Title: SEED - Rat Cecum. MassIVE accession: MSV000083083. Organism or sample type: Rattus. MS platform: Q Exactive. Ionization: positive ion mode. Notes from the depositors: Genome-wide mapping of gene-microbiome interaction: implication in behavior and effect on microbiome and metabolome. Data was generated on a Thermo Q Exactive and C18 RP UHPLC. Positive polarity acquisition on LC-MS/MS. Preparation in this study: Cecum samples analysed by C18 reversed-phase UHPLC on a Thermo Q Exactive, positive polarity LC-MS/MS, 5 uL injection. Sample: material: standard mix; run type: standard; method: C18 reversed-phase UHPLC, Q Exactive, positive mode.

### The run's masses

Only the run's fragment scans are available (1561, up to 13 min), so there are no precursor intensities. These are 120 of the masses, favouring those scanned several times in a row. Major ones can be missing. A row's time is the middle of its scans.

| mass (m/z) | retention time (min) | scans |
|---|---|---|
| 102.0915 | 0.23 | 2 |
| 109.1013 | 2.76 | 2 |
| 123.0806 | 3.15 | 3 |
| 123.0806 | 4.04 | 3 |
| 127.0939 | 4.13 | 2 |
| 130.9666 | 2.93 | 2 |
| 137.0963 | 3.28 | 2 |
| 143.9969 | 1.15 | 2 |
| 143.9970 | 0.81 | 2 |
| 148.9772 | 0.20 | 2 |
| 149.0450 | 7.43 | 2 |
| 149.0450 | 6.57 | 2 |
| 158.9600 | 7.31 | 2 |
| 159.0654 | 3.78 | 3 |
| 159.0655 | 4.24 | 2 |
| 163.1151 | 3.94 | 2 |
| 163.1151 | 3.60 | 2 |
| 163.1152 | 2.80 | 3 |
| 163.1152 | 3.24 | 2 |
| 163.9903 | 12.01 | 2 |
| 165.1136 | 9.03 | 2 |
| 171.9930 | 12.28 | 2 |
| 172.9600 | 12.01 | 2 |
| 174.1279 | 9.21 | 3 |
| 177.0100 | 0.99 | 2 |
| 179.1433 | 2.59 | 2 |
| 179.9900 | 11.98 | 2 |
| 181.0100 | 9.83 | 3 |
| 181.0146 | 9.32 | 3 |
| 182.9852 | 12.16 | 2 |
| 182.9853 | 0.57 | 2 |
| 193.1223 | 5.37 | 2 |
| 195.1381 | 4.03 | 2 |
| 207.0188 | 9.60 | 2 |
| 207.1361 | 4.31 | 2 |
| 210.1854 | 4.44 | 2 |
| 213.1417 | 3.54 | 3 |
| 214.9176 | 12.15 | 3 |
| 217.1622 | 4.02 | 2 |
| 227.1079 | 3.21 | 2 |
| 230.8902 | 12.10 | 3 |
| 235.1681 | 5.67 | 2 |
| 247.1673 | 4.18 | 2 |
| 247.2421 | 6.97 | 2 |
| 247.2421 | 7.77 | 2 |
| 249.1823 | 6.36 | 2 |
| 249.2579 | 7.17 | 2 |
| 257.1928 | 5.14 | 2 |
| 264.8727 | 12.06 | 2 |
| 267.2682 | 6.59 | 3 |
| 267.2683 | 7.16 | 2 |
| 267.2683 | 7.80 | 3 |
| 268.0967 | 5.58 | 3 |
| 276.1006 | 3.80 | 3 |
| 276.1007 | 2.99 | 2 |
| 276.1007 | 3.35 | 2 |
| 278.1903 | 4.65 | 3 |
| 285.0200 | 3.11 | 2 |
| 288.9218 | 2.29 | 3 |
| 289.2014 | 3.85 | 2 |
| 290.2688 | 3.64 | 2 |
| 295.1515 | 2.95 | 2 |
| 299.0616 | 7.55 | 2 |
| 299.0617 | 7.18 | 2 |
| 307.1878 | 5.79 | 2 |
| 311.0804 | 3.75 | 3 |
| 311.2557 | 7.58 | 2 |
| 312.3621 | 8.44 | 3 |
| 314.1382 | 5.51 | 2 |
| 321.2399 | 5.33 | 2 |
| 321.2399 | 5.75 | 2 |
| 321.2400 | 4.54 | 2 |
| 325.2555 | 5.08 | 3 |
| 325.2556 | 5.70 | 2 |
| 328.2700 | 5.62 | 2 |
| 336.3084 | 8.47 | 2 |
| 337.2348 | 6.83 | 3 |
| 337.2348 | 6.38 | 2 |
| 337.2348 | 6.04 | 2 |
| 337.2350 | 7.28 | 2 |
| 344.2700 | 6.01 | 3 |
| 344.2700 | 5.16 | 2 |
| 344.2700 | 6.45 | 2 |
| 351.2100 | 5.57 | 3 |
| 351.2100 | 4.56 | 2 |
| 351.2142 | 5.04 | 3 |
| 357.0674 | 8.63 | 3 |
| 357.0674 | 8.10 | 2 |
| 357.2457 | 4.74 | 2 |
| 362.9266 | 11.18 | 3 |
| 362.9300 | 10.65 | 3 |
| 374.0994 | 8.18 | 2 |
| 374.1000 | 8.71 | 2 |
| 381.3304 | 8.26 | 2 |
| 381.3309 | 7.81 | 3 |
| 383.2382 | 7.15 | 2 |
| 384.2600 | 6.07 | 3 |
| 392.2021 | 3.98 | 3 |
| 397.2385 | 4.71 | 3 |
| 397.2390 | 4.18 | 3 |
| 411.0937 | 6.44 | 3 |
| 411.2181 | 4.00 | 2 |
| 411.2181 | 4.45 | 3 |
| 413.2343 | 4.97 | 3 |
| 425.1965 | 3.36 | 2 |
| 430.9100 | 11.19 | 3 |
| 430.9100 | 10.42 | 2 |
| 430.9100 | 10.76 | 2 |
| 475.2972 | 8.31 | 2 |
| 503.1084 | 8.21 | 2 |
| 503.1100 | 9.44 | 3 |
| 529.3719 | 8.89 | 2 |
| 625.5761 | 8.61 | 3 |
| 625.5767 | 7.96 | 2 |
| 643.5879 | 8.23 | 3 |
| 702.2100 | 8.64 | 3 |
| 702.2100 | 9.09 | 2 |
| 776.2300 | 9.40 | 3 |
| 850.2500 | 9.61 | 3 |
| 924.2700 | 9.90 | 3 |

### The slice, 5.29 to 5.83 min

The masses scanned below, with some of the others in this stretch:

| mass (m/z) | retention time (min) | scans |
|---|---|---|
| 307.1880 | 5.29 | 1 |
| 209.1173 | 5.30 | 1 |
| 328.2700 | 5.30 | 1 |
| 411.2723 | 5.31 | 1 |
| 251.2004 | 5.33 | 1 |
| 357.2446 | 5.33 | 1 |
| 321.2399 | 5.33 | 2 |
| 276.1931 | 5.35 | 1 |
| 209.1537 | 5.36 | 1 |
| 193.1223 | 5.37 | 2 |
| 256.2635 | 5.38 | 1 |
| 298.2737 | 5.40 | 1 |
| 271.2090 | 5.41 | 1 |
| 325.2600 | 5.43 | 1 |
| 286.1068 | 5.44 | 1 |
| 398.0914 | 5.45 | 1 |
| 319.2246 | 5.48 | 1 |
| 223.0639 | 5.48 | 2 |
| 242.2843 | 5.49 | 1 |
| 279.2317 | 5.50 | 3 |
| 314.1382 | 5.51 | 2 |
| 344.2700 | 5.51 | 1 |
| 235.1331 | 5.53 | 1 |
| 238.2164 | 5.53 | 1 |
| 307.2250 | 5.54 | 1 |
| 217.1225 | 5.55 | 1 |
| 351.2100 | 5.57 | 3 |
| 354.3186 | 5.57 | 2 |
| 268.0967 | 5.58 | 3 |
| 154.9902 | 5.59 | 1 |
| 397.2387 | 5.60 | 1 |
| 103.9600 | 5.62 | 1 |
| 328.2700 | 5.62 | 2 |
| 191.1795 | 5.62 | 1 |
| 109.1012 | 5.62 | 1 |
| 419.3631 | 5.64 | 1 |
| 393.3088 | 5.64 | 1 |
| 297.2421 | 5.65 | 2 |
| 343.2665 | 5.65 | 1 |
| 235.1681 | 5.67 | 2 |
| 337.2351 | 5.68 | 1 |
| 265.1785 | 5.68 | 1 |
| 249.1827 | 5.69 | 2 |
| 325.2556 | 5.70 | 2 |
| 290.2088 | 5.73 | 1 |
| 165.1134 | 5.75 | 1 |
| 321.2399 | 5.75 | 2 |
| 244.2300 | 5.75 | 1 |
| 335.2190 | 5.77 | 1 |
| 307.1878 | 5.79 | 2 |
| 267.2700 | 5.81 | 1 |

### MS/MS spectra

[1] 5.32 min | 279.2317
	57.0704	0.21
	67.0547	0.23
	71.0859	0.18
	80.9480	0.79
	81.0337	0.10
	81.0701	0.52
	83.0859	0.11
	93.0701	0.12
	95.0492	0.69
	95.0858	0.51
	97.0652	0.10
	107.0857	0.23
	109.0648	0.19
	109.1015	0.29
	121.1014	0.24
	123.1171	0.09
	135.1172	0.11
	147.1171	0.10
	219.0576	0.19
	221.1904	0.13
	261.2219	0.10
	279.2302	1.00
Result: Precursor loses H2O to 261.2219. Low-mass fragments fit 147.1171 C11H15+, 135.1172 C10H15+, 123.1171 C9H15+, 121.1014 C9H13+, 109.1015 C8H13+, 109.0648 C7H9O+, 107.0857 C8H11+, 97.0652 C6H9O+, 95.0858 C7H11+, 95.0492 C6H7O+, 93.0701 C7H9+, 83.0859 C6H11+, 81.0701 C6H9+, 81.0337 C5H5O+, 71.0859 C5H11+, 67.0547 C5H7+, 57.0704 C4H9+.

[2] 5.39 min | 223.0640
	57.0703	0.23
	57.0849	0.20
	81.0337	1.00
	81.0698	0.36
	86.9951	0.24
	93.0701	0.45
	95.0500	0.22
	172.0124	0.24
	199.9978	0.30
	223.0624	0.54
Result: Low-mass fragments fit 95.0500 C6H7O+, 93.0701 C7H9+, 81.0698 C6H9+, 81.0337 C5H5O+, 57.0703 C4H9+.

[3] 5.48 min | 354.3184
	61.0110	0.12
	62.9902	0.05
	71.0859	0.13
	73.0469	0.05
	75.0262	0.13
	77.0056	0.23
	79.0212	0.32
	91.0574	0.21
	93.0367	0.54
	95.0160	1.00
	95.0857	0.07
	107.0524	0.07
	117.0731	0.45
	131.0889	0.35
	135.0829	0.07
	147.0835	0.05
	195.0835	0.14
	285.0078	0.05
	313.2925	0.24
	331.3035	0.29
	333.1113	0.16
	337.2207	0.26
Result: Low-mass fragments fit 95.0857 C7H11+, 71.0859 C5H11+.

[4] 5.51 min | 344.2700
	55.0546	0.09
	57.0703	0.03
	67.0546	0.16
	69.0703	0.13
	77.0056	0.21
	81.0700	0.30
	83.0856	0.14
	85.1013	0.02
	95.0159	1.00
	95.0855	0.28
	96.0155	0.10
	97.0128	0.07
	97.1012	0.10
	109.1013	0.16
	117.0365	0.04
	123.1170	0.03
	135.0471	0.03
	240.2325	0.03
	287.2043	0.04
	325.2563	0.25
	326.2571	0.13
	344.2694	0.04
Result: Low-mass fragments fit 109.1013 C8H13+, 97.1012 C7H13+, 95.0855 C7H11+, 83.0856 C6H11+, 81.0700 C6H9+, 69.0703 C5H9+, 67.0546 C5H7+, 55.0546 C4H7+.

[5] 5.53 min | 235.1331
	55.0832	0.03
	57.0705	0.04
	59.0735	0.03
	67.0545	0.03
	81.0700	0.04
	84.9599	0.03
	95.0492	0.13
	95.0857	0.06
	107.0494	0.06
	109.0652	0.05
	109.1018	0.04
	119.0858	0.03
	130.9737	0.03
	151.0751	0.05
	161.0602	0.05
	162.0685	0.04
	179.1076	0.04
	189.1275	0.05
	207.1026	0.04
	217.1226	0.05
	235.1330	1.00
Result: Ion formula C14H19O3+; adduct and structure open. Estimated probability 0.99.
Peak formulas, by exact mass:
- 57.0705: C4H9+
- 67.0545: C5H7+
- 81.0700: C6H9+
- 95.0492: C6H7O+
- 95.0857: C7H11+
- 107.0494: C7H7O+
- 109.0652: C7H9O+
- 109.1018: C8H13+
- 119.0858: C9H11+
- 151.0751: C9H11O2+ (C5H8O lost)
- 161.0602: C10H9O2+ (C4H10O lost)
- 162.0685: C10H10O2+•
- 179.1076: C11H15O2+ (C3H4O lost)
- 189.1275: C13H17O+ (CH2O2 lost)
- 207.1026: C12H15O3+ (C2H4 lost)
- 217.1226: C14H17O2+ (H2O lost)
- 235.1330: C14H19O3+ precursor

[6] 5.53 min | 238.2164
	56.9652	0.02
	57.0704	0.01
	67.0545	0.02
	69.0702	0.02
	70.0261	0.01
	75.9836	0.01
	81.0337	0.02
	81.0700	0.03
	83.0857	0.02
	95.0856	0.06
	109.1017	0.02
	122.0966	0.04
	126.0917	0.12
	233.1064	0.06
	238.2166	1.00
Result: Ion formula C15H28NO+; adduct and structure open. Estimated probability 0.99.
Peak formulas, by exact mass:
- 57.0704: C4H9+
- 67.0545: C5H7+
- 69.0702: C5H9+
- 81.0337: C5H5O+
- 81.0700: C6H9+
- 83.0857: C6H11+
- 95.0856: C7H11+
- 109.1017: C8H13+
- 122.0966: C8H12N+
- 126.0917: C7H12NO+
- 238.2166: C15H28NO+ precursor

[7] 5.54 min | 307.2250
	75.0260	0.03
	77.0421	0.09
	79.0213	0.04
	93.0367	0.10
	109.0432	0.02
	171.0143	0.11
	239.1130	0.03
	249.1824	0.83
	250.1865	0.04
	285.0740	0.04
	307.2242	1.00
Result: Ion formula probably C17H32NaO3+. Another ion of the same compound would help confirm this. Estimated probability 0.78.
Peak formulas, by exact mass:
- 249.1824: C14H26NaO2+ (C3H6O lost)
- 307.2242: C17H32NaO3+ precursor

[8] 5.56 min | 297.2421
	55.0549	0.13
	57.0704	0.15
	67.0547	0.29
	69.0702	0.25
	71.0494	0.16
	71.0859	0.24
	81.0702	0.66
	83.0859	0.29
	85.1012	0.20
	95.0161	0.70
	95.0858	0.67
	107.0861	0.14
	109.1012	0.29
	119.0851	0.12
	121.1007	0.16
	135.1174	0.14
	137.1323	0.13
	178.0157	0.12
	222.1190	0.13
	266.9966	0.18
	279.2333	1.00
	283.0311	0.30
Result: Ion formula C18H33O3+; adduct and structure open. Estimated probability 1.00.
Peak formulas, by exact mass:
- 55.0549: C4H7+
- 57.0704: C4H9+
- 67.0547: C5H7+
- 69.0702: C5H9+
- 71.0494: C4H7O+
- 71.0859: C5H11+
- 81.0702: C6H9+
- 83.0859: C6H11+
- 85.1012: C6H13+
- 95.0858: C7H11+
- 107.0861: C8H11+
- 109.1012: C8H13+
- 119.0851: C9H11+
- 121.1007: C9H13+
- 135.1174: C10H15+
- 137.1323: C10H17+
- 279.2333: C18H31O2+ (H2O lost)

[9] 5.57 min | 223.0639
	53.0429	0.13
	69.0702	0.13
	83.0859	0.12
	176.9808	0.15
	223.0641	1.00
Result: Ion formula probably C9H19S3+.

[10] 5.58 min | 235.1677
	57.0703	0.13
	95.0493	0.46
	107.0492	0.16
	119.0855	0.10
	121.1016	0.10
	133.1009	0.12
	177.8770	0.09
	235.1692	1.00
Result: Low-mass fragments fit 133.1009 C10H13+, 121.1016 C9H13+, 119.0855 C9H11+, 107.0492 C7H7O+, 95.0493 C6H7O+, 57.0703 C4H9+.

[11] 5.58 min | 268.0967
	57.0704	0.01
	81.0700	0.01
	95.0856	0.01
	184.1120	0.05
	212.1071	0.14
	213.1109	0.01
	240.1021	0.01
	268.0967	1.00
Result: Ion formula C16H14NO3+; adduct and structure open. Estimated probability 0.99. Class: Coumarins and derivatives.
Peak formulas, by exact mass:
- 81.0700: C6H9+
- 184.1120: C13H14N+ (C3O3 lost)
- 212.1071: C14H14NO+ (C2O2 lost)
- 240.1021: C15H14NO2+ (CO lost)
- 268.0967: C16H14NO3+ precursor

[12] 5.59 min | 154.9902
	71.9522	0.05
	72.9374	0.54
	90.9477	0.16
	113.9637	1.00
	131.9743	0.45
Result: Likely inorganic or metal-containing ion. Estimated probability 0.80.

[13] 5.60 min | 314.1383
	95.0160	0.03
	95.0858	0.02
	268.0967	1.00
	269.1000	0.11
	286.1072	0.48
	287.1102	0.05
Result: C18H19NO4, seen as [M+H]+; assigned to Coumarin 314, CCOC(=O)c1cc2cc3c4c(c2oc1=O)CCCN4CCC3. Estimated probability 0.94. Class: Coumarins and derivatives.
Ranked candidates for C18H19NO4 [M+H]+:
- Coumarin 314, CCOC(=O)c1cc2cc3c4c(c2oc1=O)CCCN4CCC3 (94%)
- not listed (6%)
Peak formulas, by exact mass:
- 268.0967: C16H14NO3+ (C2H6O lost)
- 286.1072: C16H16NO4+ (C2H4 lost)

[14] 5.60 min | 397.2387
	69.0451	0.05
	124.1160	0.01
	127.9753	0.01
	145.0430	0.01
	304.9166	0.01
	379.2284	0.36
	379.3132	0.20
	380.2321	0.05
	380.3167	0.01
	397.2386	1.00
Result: Precursor loses H2O to 379.2284. Low-mass fragments fit 69.0451 C3H5N2+.

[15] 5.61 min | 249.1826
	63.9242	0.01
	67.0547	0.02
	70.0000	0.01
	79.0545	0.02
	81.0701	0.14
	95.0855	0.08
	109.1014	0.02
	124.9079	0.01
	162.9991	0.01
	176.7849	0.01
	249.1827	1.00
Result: Low-mass fragments fit 109.1014 C8H13+, 95.0855 C7H11+, 81.0701 C6H9+, 67.0547 C5H7+.

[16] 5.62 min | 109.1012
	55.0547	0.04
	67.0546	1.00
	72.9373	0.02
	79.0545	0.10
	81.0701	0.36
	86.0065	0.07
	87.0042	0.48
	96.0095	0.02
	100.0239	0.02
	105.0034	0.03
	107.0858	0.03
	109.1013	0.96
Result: Ion formula C8H13+; adduct and structure open. May be an in-source fragment. Estimated probability 1.00.
Peak formulas, by exact mass:
- 67.0546: C5H7+ (C3H6 lost)
- 79.0545: C6H7+ (C2H6 lost)
- 81.0701: C6H9+ (C2H4 lost)
- 109.1013: C8H13+ precursor

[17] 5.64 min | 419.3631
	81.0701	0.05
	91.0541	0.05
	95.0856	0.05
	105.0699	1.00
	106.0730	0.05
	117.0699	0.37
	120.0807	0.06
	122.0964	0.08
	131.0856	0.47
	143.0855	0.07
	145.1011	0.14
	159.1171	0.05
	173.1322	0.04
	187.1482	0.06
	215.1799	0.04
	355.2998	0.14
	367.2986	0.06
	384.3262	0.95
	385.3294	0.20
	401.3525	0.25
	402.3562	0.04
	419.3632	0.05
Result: Likely formula C26H46N2O2 ([M+H]+, ion C26H47N2O2+). Estimated probability 0.85.
Peak formulas, by exact mass:
- 81.0701: C6H9+
- 91.0541: C7H7+
- 95.0856: C7H11+
- 105.0699: C8H9+
- 117.0699: C9H9+
- 120.0807: C8H10N+
- 122.0964: C8H12N+
- 131.0856: C10H11+
- 143.0855: C11H11+
- 145.1011: C11H13+
- 159.1171: C12H15+
- 173.1322: C13H17+
- 187.1482: C14H19+
- 215.1799: C16H23+
- 355.2998: C25H39O+
- 384.3262: C26H42NO+ (H2O + NH3 lost)
- 401.3525: C26H45N2O+ (H2O lost)
- 419.3632: C26H47N2O2+ precursor

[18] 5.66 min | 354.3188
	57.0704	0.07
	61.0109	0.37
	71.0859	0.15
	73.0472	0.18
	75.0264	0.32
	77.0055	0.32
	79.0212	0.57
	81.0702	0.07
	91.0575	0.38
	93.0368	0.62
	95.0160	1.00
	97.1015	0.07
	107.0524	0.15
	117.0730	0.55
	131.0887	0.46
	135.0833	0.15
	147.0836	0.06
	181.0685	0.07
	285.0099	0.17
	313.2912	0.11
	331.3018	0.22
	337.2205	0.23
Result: Low-mass fragments fit 97.1015 C7H13+, 81.0702 C6H9+, 71.0859 C5H11+, 57.0704 C4H9+.

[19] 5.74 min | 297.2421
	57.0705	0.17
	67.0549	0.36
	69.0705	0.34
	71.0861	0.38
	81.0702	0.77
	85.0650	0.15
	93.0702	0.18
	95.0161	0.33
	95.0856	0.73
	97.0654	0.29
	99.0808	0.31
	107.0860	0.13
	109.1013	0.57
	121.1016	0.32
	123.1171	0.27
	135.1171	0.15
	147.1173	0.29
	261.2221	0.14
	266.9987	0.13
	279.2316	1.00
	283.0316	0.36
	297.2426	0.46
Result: A weak lead: FA 18:1;O2, C18H34O4, [M+H-H2O]+. Estimated probability 0.52.
Peak formulas, by exact mass:
- 57.0705: C4H9+
- 67.0549: C5H7+
- 69.0705: C5H9+
- 71.0861: C5H11+
- 81.0702: C6H9+
- 85.0650: C5H9O+
- 93.0702: C7H9+
- 95.0856: C7H11+
- 97.0654: C6H9O+
- 99.0808: C6H11O+
- 107.0860: C8H11+
- 109.1013: C8H13+
- 121.1016: C9H13+
- 123.1171: C9H15+
- 135.1171: C10H15+
- 147.1173: C11H15+
- 261.2221: C18H29O+ (2 H2O lost)
- 279.2316: C18H31O2+ (H2O lost)
- 297.2426: C18H33O3+ precursor

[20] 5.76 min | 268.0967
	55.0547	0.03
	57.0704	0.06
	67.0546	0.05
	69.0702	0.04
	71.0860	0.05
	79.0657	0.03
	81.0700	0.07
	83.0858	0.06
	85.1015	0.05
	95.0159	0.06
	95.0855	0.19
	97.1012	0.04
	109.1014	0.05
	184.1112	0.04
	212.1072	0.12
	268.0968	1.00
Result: Ion formula C16H14NO3+; adduct and structure open.

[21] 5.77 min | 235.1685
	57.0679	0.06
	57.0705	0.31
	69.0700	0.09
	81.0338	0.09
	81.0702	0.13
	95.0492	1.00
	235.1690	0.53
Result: Ion formula probably C15H23O2+. Estimated probability 0.85.
Peak formulas, by exact mass:
- 57.0705: C4H9+
- 69.0700: C5H9+
- 81.0338: C5H5O+
- 81.0702: C6H9+
- 95.0492: C6H7O+
- 235.1690: C15H23O2+ precursor

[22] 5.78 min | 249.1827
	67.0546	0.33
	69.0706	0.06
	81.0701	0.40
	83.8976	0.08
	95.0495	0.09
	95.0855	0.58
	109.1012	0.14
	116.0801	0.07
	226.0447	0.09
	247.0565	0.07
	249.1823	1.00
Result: Low-mass fragments fit 109.1012 C8H13+, 95.0855 C7H11+, 81.0701 C6H9+, 69.0706 C5H9+, 67.0546 C5H7+. Formula candidates: C14H26NaO2+, score 0.15.

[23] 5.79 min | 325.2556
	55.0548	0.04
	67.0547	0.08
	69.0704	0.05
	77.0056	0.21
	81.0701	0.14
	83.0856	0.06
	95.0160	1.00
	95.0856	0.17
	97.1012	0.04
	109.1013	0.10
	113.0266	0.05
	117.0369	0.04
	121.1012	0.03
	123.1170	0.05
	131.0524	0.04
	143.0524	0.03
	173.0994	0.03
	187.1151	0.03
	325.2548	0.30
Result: Low-mass fragments fit 109.1013 C8H13+, 95.0856 C7H11+, 83.0856 C6H11+, 81.0701 C6H9+, 67.0547 C5H7+.

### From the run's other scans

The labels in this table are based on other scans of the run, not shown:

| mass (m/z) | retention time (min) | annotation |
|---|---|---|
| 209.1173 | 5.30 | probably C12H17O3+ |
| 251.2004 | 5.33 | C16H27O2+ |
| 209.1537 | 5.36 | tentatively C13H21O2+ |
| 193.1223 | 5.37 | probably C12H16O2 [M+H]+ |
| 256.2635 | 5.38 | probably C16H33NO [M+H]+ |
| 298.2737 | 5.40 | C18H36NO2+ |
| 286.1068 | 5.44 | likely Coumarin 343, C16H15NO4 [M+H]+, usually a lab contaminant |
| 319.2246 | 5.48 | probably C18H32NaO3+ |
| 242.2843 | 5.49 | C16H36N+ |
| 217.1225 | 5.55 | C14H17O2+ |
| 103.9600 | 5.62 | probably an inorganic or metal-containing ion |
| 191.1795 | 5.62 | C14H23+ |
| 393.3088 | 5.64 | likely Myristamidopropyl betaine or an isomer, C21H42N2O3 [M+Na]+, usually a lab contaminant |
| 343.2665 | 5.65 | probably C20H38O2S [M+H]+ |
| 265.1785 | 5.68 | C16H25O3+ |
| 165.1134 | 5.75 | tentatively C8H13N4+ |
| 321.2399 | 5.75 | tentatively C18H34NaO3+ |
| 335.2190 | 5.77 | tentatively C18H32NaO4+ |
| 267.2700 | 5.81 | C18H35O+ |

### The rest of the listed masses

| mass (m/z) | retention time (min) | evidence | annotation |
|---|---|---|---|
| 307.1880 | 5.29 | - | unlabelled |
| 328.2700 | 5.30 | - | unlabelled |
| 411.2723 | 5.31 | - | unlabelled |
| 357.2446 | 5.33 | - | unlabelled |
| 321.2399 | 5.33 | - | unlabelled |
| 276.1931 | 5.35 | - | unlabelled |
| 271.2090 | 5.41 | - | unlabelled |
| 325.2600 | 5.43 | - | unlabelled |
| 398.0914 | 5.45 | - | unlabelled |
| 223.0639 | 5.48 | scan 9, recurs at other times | tentatively C9H19S3+ (perhaps background, or a peak's tail) |
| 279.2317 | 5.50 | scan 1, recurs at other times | unlabelled (perhaps background, or a peak's tail) |
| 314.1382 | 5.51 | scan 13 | Coumarin 314, C18H19NO4 [M+H]+, usually a lab contaminant |
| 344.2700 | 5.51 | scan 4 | unlabelled |
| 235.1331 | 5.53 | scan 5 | C14H19O3+ |
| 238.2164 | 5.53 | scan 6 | C15H28NO+ |
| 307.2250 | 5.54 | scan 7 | tentatively C17H32NaO3+ |
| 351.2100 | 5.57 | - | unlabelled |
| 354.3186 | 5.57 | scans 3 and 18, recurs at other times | unlabelled (perhaps background, or a peak's tail) |
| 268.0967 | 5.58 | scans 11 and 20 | C16H14NO3+ |
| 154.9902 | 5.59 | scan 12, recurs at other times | probably an inorganic or metal-containing ion (perhaps background, or a peak's tail) |
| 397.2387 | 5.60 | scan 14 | unlabelled |
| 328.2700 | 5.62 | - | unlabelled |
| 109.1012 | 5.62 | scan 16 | C8H13+ |
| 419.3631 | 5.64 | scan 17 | probably C26H46N2O2 [M+H]+ |
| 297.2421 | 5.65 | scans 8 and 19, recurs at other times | tentatively FA 18:1;O2, C18H34O4 [M+H-H2O]+ (perhaps background, or a peak's tail) |
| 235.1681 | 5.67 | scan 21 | tentatively C15H23O2+ |
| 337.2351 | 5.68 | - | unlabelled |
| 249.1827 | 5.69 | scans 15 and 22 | unlabelled |
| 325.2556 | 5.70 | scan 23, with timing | probably [M+H-H2O]+ of the molecule that gives 343.2665 (C20H38O2S) |
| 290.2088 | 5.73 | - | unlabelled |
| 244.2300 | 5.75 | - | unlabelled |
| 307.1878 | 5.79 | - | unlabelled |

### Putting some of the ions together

- At 5.65 min, 2 masses probably come from one molecule, C20H38O2S: 343.2665 [M+H]+ and 325.2556 [M+H-H2O]+.